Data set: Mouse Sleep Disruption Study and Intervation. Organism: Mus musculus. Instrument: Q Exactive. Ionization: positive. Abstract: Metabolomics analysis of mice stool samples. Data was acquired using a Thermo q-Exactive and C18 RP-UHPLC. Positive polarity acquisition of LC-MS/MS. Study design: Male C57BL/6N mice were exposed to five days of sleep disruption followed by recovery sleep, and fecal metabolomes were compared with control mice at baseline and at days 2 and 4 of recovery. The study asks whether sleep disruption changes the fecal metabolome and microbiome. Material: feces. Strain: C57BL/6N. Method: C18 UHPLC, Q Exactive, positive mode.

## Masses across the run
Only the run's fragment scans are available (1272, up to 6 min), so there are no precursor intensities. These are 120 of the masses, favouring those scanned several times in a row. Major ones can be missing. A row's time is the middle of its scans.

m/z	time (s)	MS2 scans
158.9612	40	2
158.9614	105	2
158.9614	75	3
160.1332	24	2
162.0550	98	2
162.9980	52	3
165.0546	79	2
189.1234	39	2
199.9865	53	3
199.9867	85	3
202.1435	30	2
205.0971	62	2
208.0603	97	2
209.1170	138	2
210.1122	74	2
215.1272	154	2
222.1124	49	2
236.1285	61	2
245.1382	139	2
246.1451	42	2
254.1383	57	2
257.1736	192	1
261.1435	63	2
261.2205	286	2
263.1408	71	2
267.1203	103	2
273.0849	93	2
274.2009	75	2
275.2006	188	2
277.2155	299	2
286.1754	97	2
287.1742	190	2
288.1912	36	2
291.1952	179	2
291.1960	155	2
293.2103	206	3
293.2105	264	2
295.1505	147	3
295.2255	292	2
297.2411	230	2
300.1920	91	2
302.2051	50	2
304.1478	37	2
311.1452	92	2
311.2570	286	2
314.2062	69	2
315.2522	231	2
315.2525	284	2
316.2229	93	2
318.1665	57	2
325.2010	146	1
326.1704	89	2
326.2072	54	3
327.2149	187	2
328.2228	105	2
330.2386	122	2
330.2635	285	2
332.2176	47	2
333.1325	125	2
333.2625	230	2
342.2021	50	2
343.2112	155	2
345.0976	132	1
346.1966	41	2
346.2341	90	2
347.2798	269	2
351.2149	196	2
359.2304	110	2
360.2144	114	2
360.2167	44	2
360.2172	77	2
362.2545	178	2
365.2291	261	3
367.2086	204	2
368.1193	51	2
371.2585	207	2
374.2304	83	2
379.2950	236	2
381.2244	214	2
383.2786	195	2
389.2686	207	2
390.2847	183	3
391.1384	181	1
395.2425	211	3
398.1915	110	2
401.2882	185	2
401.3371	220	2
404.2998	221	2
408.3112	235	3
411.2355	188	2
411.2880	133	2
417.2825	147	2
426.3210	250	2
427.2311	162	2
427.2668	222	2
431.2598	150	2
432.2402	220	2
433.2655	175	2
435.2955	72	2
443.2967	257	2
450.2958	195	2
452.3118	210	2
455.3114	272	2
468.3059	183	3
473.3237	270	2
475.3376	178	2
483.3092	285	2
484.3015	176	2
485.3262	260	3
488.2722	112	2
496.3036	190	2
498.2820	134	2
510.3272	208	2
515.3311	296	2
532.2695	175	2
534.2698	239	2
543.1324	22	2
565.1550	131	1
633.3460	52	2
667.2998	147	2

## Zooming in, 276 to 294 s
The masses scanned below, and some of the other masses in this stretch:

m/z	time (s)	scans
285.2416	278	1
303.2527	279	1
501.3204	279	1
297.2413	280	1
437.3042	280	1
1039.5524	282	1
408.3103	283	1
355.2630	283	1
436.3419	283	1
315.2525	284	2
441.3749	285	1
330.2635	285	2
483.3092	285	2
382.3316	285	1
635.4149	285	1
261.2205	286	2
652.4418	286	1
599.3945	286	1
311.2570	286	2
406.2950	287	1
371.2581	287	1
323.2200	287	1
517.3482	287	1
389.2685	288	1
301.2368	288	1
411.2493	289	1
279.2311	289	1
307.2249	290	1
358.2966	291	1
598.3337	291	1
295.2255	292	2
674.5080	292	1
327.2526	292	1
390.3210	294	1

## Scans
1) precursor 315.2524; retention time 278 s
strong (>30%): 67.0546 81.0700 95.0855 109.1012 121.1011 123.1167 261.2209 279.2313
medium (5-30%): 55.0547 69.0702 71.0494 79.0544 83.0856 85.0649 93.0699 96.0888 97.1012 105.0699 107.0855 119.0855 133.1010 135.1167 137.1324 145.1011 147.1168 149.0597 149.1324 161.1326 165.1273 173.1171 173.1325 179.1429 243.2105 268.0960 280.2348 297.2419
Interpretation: C18H35O4+; most likely C18H34O4 as [M+H]+. No structure assigned. (p = 0.80).
Candidates for C18H34O4 [M+H]+, with the chance of each:
  18-hydroxy-(9,10)-epoxy-octadecanoate, O=C(O)CCCCCCCC1OC1CCCCCCCCO: 0.10
  something else: 0.90
Fragment ions:
  55.0547: C4H7+
  67.0546: C5H7+
  69.0702: C5H9+
  71.0494: C4H7O+
  79.0544: C6H7+
  81.0700: C6H9+
  83.0856: C6H11+
  85.0649: C5H9O+
  93.0699: C7H9+
  95.0855: C7H11+
  97.1012: C7H13+
  105.0699: C8H9+
  107.0855: C8H11+
  109.1012: C8H13+
  119.0855: C9H11+
  123.1167: C9H15+
  133.1010: C10H13+
  135.1167: C10H15+
  137.1324: C10H17+
  145.1011: C11H13+
  147.1168: C11H15+
  149.1324: C11H17+
  161.1326: C12H17+
  165.1273: C11H17O+
  173.1171: C9H17O3+
  173.1325: C13H17+
  243.2105: C18H27+
  261.2209: C18H29O+
  279.2313: C18H31O2+
  297.2419: C18H33O3+

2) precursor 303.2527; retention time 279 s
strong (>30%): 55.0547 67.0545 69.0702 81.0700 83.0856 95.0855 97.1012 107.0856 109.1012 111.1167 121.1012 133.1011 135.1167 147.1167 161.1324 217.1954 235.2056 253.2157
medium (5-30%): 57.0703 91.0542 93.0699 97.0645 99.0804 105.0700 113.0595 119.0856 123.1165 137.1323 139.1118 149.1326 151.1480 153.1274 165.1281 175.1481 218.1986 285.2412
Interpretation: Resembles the [M+H]+ spectrum of Nephrosteranic acid (CCCCCCCCCCCC1OC(=O)C(C)C1C(=O)O, m/z 299.2217); the precursor differs by +H4. Ion C17H35O4+, neutral C17H34O4. The link is tentative.
Fragment ions:
  55.0547: C4H7+
  57.0703: C4H9+
  67.0545: C5H7+
  69.0702: C5H9+
  81.0700: C6H9+
  83.0856: C6H11+
  91.0542: C7H7+
  93.0699: C7H9+
  95.0855: C7H11+
  97.0645: C6H9O+
  97.1012: C7H13+
  99.0804: C6H11O+
  105.0700: C8H9+
  107.0856: C8H11+
  109.1012: C8H13+
  111.1167: C8H15+
  119.0856: C9H11+
  123.1165: C9H15+
  133.1011: C10H13+
  135.1167: C10H15+
  137.1323: C10H17+
  147.1167: C11H15+
  149.1326: C11H17+
  151.1480: C11H19+
  161.1324: C12H17+
  217.1954: C16H25+
  235.2056: C16H27O+
  285.2412: C17H33O3+

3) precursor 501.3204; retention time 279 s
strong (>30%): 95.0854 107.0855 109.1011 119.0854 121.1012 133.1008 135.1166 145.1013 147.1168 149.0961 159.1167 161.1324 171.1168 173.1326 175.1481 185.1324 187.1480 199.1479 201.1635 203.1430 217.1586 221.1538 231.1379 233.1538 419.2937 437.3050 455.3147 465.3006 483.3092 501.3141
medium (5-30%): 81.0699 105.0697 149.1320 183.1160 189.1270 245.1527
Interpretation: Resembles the [M+H]+ spectrum of ilexgeninA (CC1CCC2(C(=O)O)CCC3(C)C(=CCC4C5(C)CCC(O)C(C)(C(=O)O)C5CCC43C)C2C1(C)O, m/z 503.3367); the precursor differs by -H2. That gives C30H44O6 ([M+H]+). The link is tentative.
Fragment ions:
  81.0699: C6H9+
  95.0854: C7H11+
  105.0697: C8H9+
  107.0855: C8H11+
  109.1011: C8H13+
  119.0854: C9H11+
  133.1008: C10H13+
  135.1166: C10H15+
  145.1013: C11H13+
  147.1168: C11H15+
  149.1320: C11H17+
  159.1167: C12H15+
  161.1324: C12H17+
  171.1168: C13H15+
  173.1326: C13H17+
  175.1481: C13H19+
  183.1160: C14H15+
  185.1324: C14H17+
  187.1480: C14H19+
  199.1479: C15H19+
  201.1635: C15H21+
  217.1586: C15H21O+
  221.1538: C14H21O2+
  245.1527: C16H21O2+
  419.2937: C29H39O2+
  437.3050: C29H41O3+
  465.3006: C30H41O4+
  483.3092: C30H43O5+

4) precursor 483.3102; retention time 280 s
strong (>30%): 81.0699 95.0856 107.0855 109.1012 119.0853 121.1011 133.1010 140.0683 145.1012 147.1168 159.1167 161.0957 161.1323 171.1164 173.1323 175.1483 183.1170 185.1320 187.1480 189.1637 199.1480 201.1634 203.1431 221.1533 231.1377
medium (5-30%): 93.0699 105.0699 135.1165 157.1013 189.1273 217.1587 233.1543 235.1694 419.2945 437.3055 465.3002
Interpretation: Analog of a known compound (C#CCOC(=O)C1(C)CCC2(C)CCC3(C)C(=C2C1)CC(=O)C1C2(C)CCC(OC(C)=O)C(C)(C)C2CCC13C); mass difference -68.0626, -C5H8. Ion C30H43O5+, neutral C30H42O5. The link is tentative.
Fragment ions:
  81.0699: C6H9+
  93.0699: C7H9+
  95.0856: C7H11+
  105.0699: C8H9+
  107.0855: C8H11+
  109.1012: C8H13+
  119.0853: C9H11+
  133.1010: C10H13+
  135.1165: C10H15+
  145.1012: C11H13+
  147.1168: C11H15+
  157.1013: C12H13+
  159.1167: C12H15+
  161.0957: C11H13O+
  161.1323: C12H17+
  171.1164: C13H15+
  173.1323: C13H17+
  175.1483: C13H19+
  185.1320: C14H17+
  187.1480: C14H19+
  189.1637: C14H21+
  199.1480: C15H19+
  201.1634: C15H21+
  203.1431: C14H19O+
  217.1587: C15H21O+

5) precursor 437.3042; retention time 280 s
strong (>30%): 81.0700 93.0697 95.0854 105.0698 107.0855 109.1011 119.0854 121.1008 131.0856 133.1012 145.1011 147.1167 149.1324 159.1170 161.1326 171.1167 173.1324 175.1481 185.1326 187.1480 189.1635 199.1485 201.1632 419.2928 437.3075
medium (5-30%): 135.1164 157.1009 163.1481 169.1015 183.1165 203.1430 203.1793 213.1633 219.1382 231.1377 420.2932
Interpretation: The ion is C29H41O3+. (p = 1.00).
Fragment ions:
  81.0700: C6H9+
  93.0697: C7H9+
  95.0854: C7H11+
  105.0698: C8H9+
  107.0855: C8H11+
  109.1011: C8H13+
  119.0854: C9H11+
  131.0856: C10H11+
  133.1012: C10H13+
  135.1164: C10H15+
  145.1011: C11H13+
  147.1167: C11H15+
  149.1324: C11H17+
  157.1009: C12H13+
  159.1170: C12H15+
  161.1326: C12H17+
  163.1481: C12H19+
  169.1015: C13H13+
  171.1167: C13H15+
  173.1324: C13H17+
  175.1481: C13H19+
  183.1165: C14H15+
  185.1326: C14H17+
  187.1480: C14H19+
  189.1635: C14H21+
  199.1485: C15H19+
  201.1632: C15H21+
  203.1430: C14H19O+
  203.1793: C15H23+
  213.1633: C16H21+
  219.1382: C14H19O2+
  231.1377: C15H19O2+
  419.2928: C29H39O2+
  437.3075: C29H41O3+ (precursor)

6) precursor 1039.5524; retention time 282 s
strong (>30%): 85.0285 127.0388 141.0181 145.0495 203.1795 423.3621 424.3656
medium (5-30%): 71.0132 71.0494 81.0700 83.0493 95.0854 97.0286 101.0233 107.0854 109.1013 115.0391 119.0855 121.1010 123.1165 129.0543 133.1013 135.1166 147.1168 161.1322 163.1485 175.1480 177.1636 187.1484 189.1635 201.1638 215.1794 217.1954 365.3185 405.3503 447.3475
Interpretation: Tentatively 3-Rha(1-2)Ara(1-2)GluA-22-DDMP Soyasaponenol B (NMR), CC1=C(O)C(=O)CC(OC2CC(C)(C)CC3C4=CCC5C6(C)CCC(OC7OC(C(=O)O)C(O)C(O)C7OC7OCC(O)C(O)C7OC7OC(C)C(O)C(O)C7O)C(C)(CO)C6CCC5(C)C4(C)CCC23C)O1 or a related isomer (C53H82O20, [M+H]+). Another ion of the same compound would help confirm this. (p = 0.53).
Fragment ions:
  71.0132: C3H3O2+
  71.0494: C4H7O+
  81.0700: C6H9+
  83.0493: C5H7O+
  85.0285: C4H5O2+
  95.0854: C7H11+
  97.0286: C5H5O2+
  101.0233: C4H5O3+
  107.0854: C8H11+
  109.1013: C8H13+
  115.0391: C5H7O3+
  119.0855: C9H11+
  123.1165: C9H15+
  127.0388: C6H7O3+
  129.0543: C6H9O3+
  133.1013: C10H13+
  135.1166: C10H15+
  141.0181: C6H5O4+
  145.0495: C6H9O4+
  147.1168: C11H15+
  161.1322: C12H17+
  163.1485: C12H19+
  175.1480: C13H19+
  177.1636: C13H21+
  187.1484: C14H19+
  189.1635: C14H21+
  201.1638: C15H21+
  203.1795: C15H23+
  215.1794: C16H23+
  217.1954: C16H25+
  365.3185: C27H41+
  405.3503: C30H45+
  423.3621: C30H47O+
  447.3475: C28H47O4+

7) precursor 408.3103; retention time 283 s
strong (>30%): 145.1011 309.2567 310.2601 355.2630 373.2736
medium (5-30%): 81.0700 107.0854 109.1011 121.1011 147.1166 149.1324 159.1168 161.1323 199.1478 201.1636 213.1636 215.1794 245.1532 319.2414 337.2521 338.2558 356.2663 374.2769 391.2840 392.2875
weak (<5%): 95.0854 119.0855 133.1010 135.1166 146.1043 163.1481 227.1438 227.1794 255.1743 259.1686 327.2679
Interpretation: [M+NH4]+ of C24H38O4. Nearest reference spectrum 12-Ketolithocholic acid, CC(CCC(=O)O)C1CCC2C3CCC4CC(O)CCC4(C)C3CC(=O)C12C; the fit is partial, so an isomer is as likely.
Fragment ions:
  81.0700: C6H9+
  95.0854: C7H11+
  107.0854: C8H11+
  109.1011: C8H13+
  119.0855: C9H11+
  133.1010: C10H13+
  135.1166: C10H15+
  145.1011: C11H13+
  147.1166: C11H15+
  149.1324: C11H17+
  159.1168: C12H15+
  161.1323: C12H17+
  163.1481: C12H19+
  199.1478: C15H19+
  201.1636: C15H21+
  213.1636: C16H21+
  215.1794: C16H23+
  309.2567: C23H33+
  337.2521: C24H33O+
  355.2630: C24H35O2+
  373.2736: C24H37O3+
  391.2840: C24H39O4+

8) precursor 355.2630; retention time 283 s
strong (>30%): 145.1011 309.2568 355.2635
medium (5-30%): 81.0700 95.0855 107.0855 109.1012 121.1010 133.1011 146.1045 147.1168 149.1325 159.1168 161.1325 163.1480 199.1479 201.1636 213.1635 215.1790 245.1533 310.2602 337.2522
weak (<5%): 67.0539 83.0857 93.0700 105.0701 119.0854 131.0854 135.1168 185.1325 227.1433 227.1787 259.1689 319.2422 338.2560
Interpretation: Comes out with scan 7, and together they fit one molecule, C24H38O4, as [M+NH4]+ there and [M+H-2H2O]+ here. So this ion is probably C24H35O2+.
Fragment ions:
  81.0700: C6H9+
  95.0855: C7H11+
  105.0701: C8H9+
  107.0855: C8H11+
  109.1012: C8H13+
  133.1011: C10H13+
  135.1168: C10H15+
  145.1011: C11H13+
  147.1168: C11H15+
  149.1325: C11H17+
  159.1168: C12H15+
  161.1325: C12H17+
  163.1480: C12H19+
  199.1479: C15H19+
  201.1636: C15H21+
  213.1635: C16H21+
  215.1790: C16H23+
  227.1433: C16H19O+
  227.1787: C17H23+
  245.1533: C16H21O2+
  259.1689: C17H23O2+
  309.2568: C23H33+
  337.2522: C24H33O+
  355.2635: C24H35O2+ (precursor)

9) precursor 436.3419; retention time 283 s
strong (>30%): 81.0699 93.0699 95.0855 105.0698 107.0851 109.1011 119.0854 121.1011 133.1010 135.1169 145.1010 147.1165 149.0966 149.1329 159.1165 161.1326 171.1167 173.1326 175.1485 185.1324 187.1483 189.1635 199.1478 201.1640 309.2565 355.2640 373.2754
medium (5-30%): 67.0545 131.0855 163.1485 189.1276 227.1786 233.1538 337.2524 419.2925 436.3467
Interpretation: The ion is C26H46NO4+. (p = 1.00).
Fragment ions:
  67.0545: C5H7+
  81.0699: C6H9+
  93.0699: C7H9+
  95.0855: C7H11+
  105.0698: C8H9+
  107.0851: C8H11+
  109.1011: C8H13+
  119.0854: C9H11+
  131.0855: C10H11+
  133.1010: C10H13+
  135.1169: C10H15+
  145.1010: C11H13+
  147.1165: C11H15+
  149.0966: C10H13O+
  149.1329: C11H17+
  159.1165: C12H15+
  161.1326: C12H17+
  163.1485: C12H19+
  171.1167: C13H15+
  173.1326: C13H17+
  175.1485: C13H19+
  185.1324: C14H17+
  187.1483: C14H19+
  189.1276: C13H17O+
  189.1635: C14H21+
  199.1478: C15H19+
  201.1640: C15H21+
  227.1786: C17H23+
  233.1538: C15H21O2+
  309.2565: C23H33+
  337.2524: C24H33O+
  355.2640: C24H35O2+
  373.2754: C24H37O3+
  436.3467: C26H46NO4+ (precursor)

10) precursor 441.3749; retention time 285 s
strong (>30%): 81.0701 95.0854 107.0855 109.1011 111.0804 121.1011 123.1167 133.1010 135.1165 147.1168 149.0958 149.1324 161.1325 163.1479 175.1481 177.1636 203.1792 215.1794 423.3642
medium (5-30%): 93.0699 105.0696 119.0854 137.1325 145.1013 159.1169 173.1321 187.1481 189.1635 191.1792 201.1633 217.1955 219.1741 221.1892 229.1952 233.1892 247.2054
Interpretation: The ion is C30H49O2+. (p = 1.00). Likely class: Prenol lipids.
Fragment ions:
  81.0701: C6H9+
  93.0699: C7H9+
  95.0854: C7H11+
  105.0696: C8H9+
  107.0855: C8H11+
  109.1011: C8H13+
  111.0804: C7H11O+
  119.0854: C9H11+
  123.1167: C9H15+
  133.1010: C10H13+
  135.1165: C10H15+
  137.1325: C10H17+
  145.1013: C11H13+
  147.1168: C11H15+
  149.0958: C10H13O+
  149.1324: C11H17+
  159.1169: C12H15+
  161.1325: C12H17+
  163.1479: C12H19+
  173.1321: C13H17+
  175.1481: C13H19+
  177.1636: C13H21+
  187.1481: C14H19+
  189.1635: C14H21+
  191.1792: C14H23+
  201.1633: C15H21+
  203.1792: C15H23+
  215.1794: C16H23+
  217.1955: C16H25+
  219.1741: C15H23O+
  221.1892: C15H25O+
  229.1952: C17H25+
  233.1892: C16H25O+
  247.2054: C17H27O+
  423.3642: C30H47O+

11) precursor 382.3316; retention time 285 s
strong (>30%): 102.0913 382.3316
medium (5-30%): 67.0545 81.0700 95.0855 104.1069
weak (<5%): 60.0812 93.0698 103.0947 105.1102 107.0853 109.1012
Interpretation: The ion is C23H44NO3+. (p = 1.00).
Fragment ions:
  60.0812: C3H10N+
  67.0545: C5H7+
  81.0700: C6H9+
  95.0855: C7H11+
  102.0913: C5H12NO+
  104.1069: C5H14NO+
  107.0853: C8H11+
  109.1012: C8H13+
  382.3316: C23H44NO3+ (precursor)

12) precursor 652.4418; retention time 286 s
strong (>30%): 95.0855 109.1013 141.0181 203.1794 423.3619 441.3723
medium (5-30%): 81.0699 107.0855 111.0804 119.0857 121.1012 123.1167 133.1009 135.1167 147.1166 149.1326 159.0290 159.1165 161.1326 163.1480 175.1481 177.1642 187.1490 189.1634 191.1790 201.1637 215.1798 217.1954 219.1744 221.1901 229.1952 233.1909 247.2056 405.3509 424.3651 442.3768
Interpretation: C36H62NO9+; most likely C36H58O9 as [M+NH4]+. No structure assigned. (p = 0.96).
Fragment ions:
  81.0699: C6H9+
  95.0855: C7H11+
  107.0855: C8H11+
  109.1013: C8H13+
  111.0804: C7H11O+
  119.0857: C9H11+
  123.1167: C9H15+
  133.1009: C10H13+
  135.1167: C10H15+
  141.0181: C6H5O4+
  147.1166: C11H15+
  149.1326: C11H17+
  159.0290: C6H7O5+
  159.1165: C12H15+
  161.1326: C12H17+
  163.1480: C12H19+
  175.1481: C13H19+
  177.1642: C13H21+
  187.1490: C14H19+
  189.1634: C14H21+
  191.1790: C14H23+
  201.1637: C15H21+
  203.1794: C15H23+
  215.1798: C16H23+
  217.1954: C16H25+
  219.1744: C15H23O+
  221.1901: C15H25O+
  229.1952: C17H25+
  233.1909: C16H25O+
  247.2056: C17H27O+
  423.3619: C30H47O+
  441.3723: C30H49O2+

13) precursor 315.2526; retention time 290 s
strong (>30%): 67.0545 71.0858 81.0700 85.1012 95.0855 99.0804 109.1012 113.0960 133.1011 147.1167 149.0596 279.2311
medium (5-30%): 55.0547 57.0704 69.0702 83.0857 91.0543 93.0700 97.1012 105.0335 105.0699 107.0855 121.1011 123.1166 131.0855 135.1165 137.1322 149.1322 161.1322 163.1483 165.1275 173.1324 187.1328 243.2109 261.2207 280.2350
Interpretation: A weak lead: FA 18:1;O2, C18H34O4, [M+H]+. (p = 0.50).
Fragment ions:
  55.0547: C4H7+
  57.0704: C4H9+
  67.0545: C5H7+
  69.0702: C5H9+
  71.0858: C5H11+
  81.0700: C6H9+
  83.0857: C6H11+
  85.1012: C6H13+
  91.0543: C7H7+
  93.0700: C7H9+
  95.0855: C7H11+
  97.1012: C7H13+
  99.0804: C6H11O+
  105.0335: C7H5O+
  105.0699: C8H9+
  107.0855: C8H11+
  109.1012: C8H13+
  113.0960: C7H13O+
  123.1166: C9H15+
  131.0855: C10H11+
  133.1011: C10H13+
  135.1165: C10H15+
  137.1322: C10H17+
  147.1167: C11H15+
  149.1322: C11H17+
  161.1322: C12H17+
  163.1483: C12H19+
  165.1275: C11H17O+
  173.1324: C13H17+
  187.1328: C10H19O3+
  243.2109: C18H27+
  261.2207: C18H29O+
  279.2311: C18H31O2+

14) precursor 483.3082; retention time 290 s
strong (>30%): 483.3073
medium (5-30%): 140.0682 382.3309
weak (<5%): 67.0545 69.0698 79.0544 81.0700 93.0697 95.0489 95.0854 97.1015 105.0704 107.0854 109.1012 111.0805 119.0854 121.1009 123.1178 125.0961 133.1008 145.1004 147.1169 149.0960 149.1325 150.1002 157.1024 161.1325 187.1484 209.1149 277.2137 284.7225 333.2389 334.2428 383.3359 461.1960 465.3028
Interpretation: The ion is C28H44NaO5+. A better scan would help confirm this.

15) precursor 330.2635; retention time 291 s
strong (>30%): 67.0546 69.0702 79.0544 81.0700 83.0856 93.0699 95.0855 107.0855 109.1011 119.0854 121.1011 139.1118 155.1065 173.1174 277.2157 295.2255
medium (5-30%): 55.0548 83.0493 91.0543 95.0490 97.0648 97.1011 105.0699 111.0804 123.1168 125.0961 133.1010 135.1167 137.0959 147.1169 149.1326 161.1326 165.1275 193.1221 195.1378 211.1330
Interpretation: C18H36NO4+; most likely C18H32O4 as [M+NH4]+. No structure assigned. (p = 0.99).
Fragment ions:
  55.0548: C4H7+
  67.0546: C5H7+
  69.0702: C5H9+
  79.0544: C6H7+
  81.0700: C6H9+
  83.0493: C5H7O+
  83.0856: C6H11+
  91.0543: C7H7+
  93.0699: C7H9+
  95.0490: C6H7O+
  95.0855: C7H11+
  97.0648: C6H9O+
  97.1011: C7H13+
  105.0699: C8H9+
  107.0855: C8H11+
  109.1011: C8H13+
  111.0804: C7H11O+
  119.0854: C9H11+
  123.1168: C9H15+
  125.0961: C8H13O+
  133.1010: C10H13+
  135.1167: C10H15+
  137.0959: C9H13O+
  139.1118: C9H15O+
  147.1169: C11H15+
  149.1326: C11H17+
  155.1065: C9H15O2+
  161.1326: C12H17+
  165.1275: C11H17O+
  173.1174: C9H17O3+
  277.2157: C18H29O2+
  295.2255: C18H31O3+

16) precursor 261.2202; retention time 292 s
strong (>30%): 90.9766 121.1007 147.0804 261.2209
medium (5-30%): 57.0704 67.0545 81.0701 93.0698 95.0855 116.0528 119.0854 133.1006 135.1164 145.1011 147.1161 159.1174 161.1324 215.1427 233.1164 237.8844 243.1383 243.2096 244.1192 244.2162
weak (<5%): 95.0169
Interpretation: The ion is C18H29O+. (p = 1.00).
Fragment ions:
  57.0704: C4H9+
  67.0545: C5H7+
  81.0701: C6H9+
  93.0698: C7H9+
  95.0855: C7H11+
  119.0854: C9H11+
  133.1006: C10H13+
  135.1164: C10H15+
  145.1011: C11H13+
  147.0804: C10H11O+
  147.1161: C11H15+
  159.1174: C12H15+
  161.1324: C12H17+
  243.2096: C18H27+
  261.2209: C18H29O+ (precursor)

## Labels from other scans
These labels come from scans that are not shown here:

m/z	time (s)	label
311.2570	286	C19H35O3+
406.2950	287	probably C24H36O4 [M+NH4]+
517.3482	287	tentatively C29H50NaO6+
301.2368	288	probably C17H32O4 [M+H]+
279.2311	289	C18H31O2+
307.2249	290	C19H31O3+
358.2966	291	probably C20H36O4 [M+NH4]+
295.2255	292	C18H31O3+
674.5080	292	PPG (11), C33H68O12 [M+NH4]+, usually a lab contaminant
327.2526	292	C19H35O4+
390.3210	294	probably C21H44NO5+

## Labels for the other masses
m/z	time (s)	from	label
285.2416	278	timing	probably [M+H-H2O]+ of the molecule that gives 303.2527 (C17H34O4)
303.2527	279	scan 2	probably C17H34O4 [M+H]+
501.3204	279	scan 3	probably C30H44O6 [M+H]+
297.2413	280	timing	probably [M+H-H2O]+ of the molecule that gives 315.2525 (tentatively FA 18:1;O2)
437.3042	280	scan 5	C29H41O3+
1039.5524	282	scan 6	tentatively 3-Rha(1-2)Ara(1-2)GluA-22-DDMP Soyasaponenol B (NMR) or an isomer, C53H82O20 [M+H]+
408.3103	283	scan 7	tentatively 12-Ketolithocholic acid or an isomer, C24H38O4 [M+NH4]+
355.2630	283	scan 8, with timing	probably [M+H-2H2O]+ of the molecule that gives 408.3103 (tentatively 12-Ketolithocholic acid or an isomer)
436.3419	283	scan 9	C26H46NO4+
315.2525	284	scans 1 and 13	tentatively FA 18:1;O2, C18H34O4 [M+H]+
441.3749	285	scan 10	C30H49O2+
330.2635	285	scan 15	probably C18H32O4 [M+NH4]+
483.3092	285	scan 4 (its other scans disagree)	C30H43O5+
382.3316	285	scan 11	C23H44NO3+
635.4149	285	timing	probably [M+H]+ of the molecule that gives 652.4418 (C36H58O9)
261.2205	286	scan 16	C18H29O+
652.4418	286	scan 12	probably C36H58O9 [M+NH4]+
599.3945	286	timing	probably [M+H-2H2O]+ of the molecule that gives 652.4418 (C36H58O9)
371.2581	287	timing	probably [M+H-H2O]+ of the molecule that gives 406.2950 (C24H36O4)
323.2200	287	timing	probably [M+Na]+ of the molecule that gives 301.2368 (C17H32O4)
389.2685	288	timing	probably [M+H]+ of the molecule that gives 406.2950 (C24H36O4)
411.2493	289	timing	probably [M+Na]+ of the molecule that gives 406.2950 (C24H36O4)
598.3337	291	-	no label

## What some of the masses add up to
- At 279 s, 2 masses probably come from one molecule, C17H34O4: 303.2527 [M+H]+ and 285.2416 [M+H-H2O]+.
- At 283 s, 2 masses probably come from one molecule, tentatively 12-Ketolithocholic acid or an isomer (C24H38O4): 408.3103 [M+NH4]+ and 355.2630 [M+H-2H2O]+.
- At 284 s, 2 masses probably come from one molecule, tentatively FA 18:1;O2 (C18H34O4): 315.2525 [M+H]+ and 297.2413 [M+H-H2O]+.
- At 286 s, 3 masses probably come from one molecule, C36H58O9: 652.4418 [M+NH4]+, 635.4149 [M+H]+ and 599.3945 [M+H-2H2O]+.
- At 287 s, 4 masses probably come from one molecule, C24H36O4: 406.2950 [M+NH4]+, 389.2685 [M+H]+, 411.2493 [M+Na]+ and 371.2581 [M+H-H2O]+.
- At 288 s, 2 masses probably come from one molecule, C17H32O4: 301.2368 [M+H]+ and 323.2200 [M+Na]+.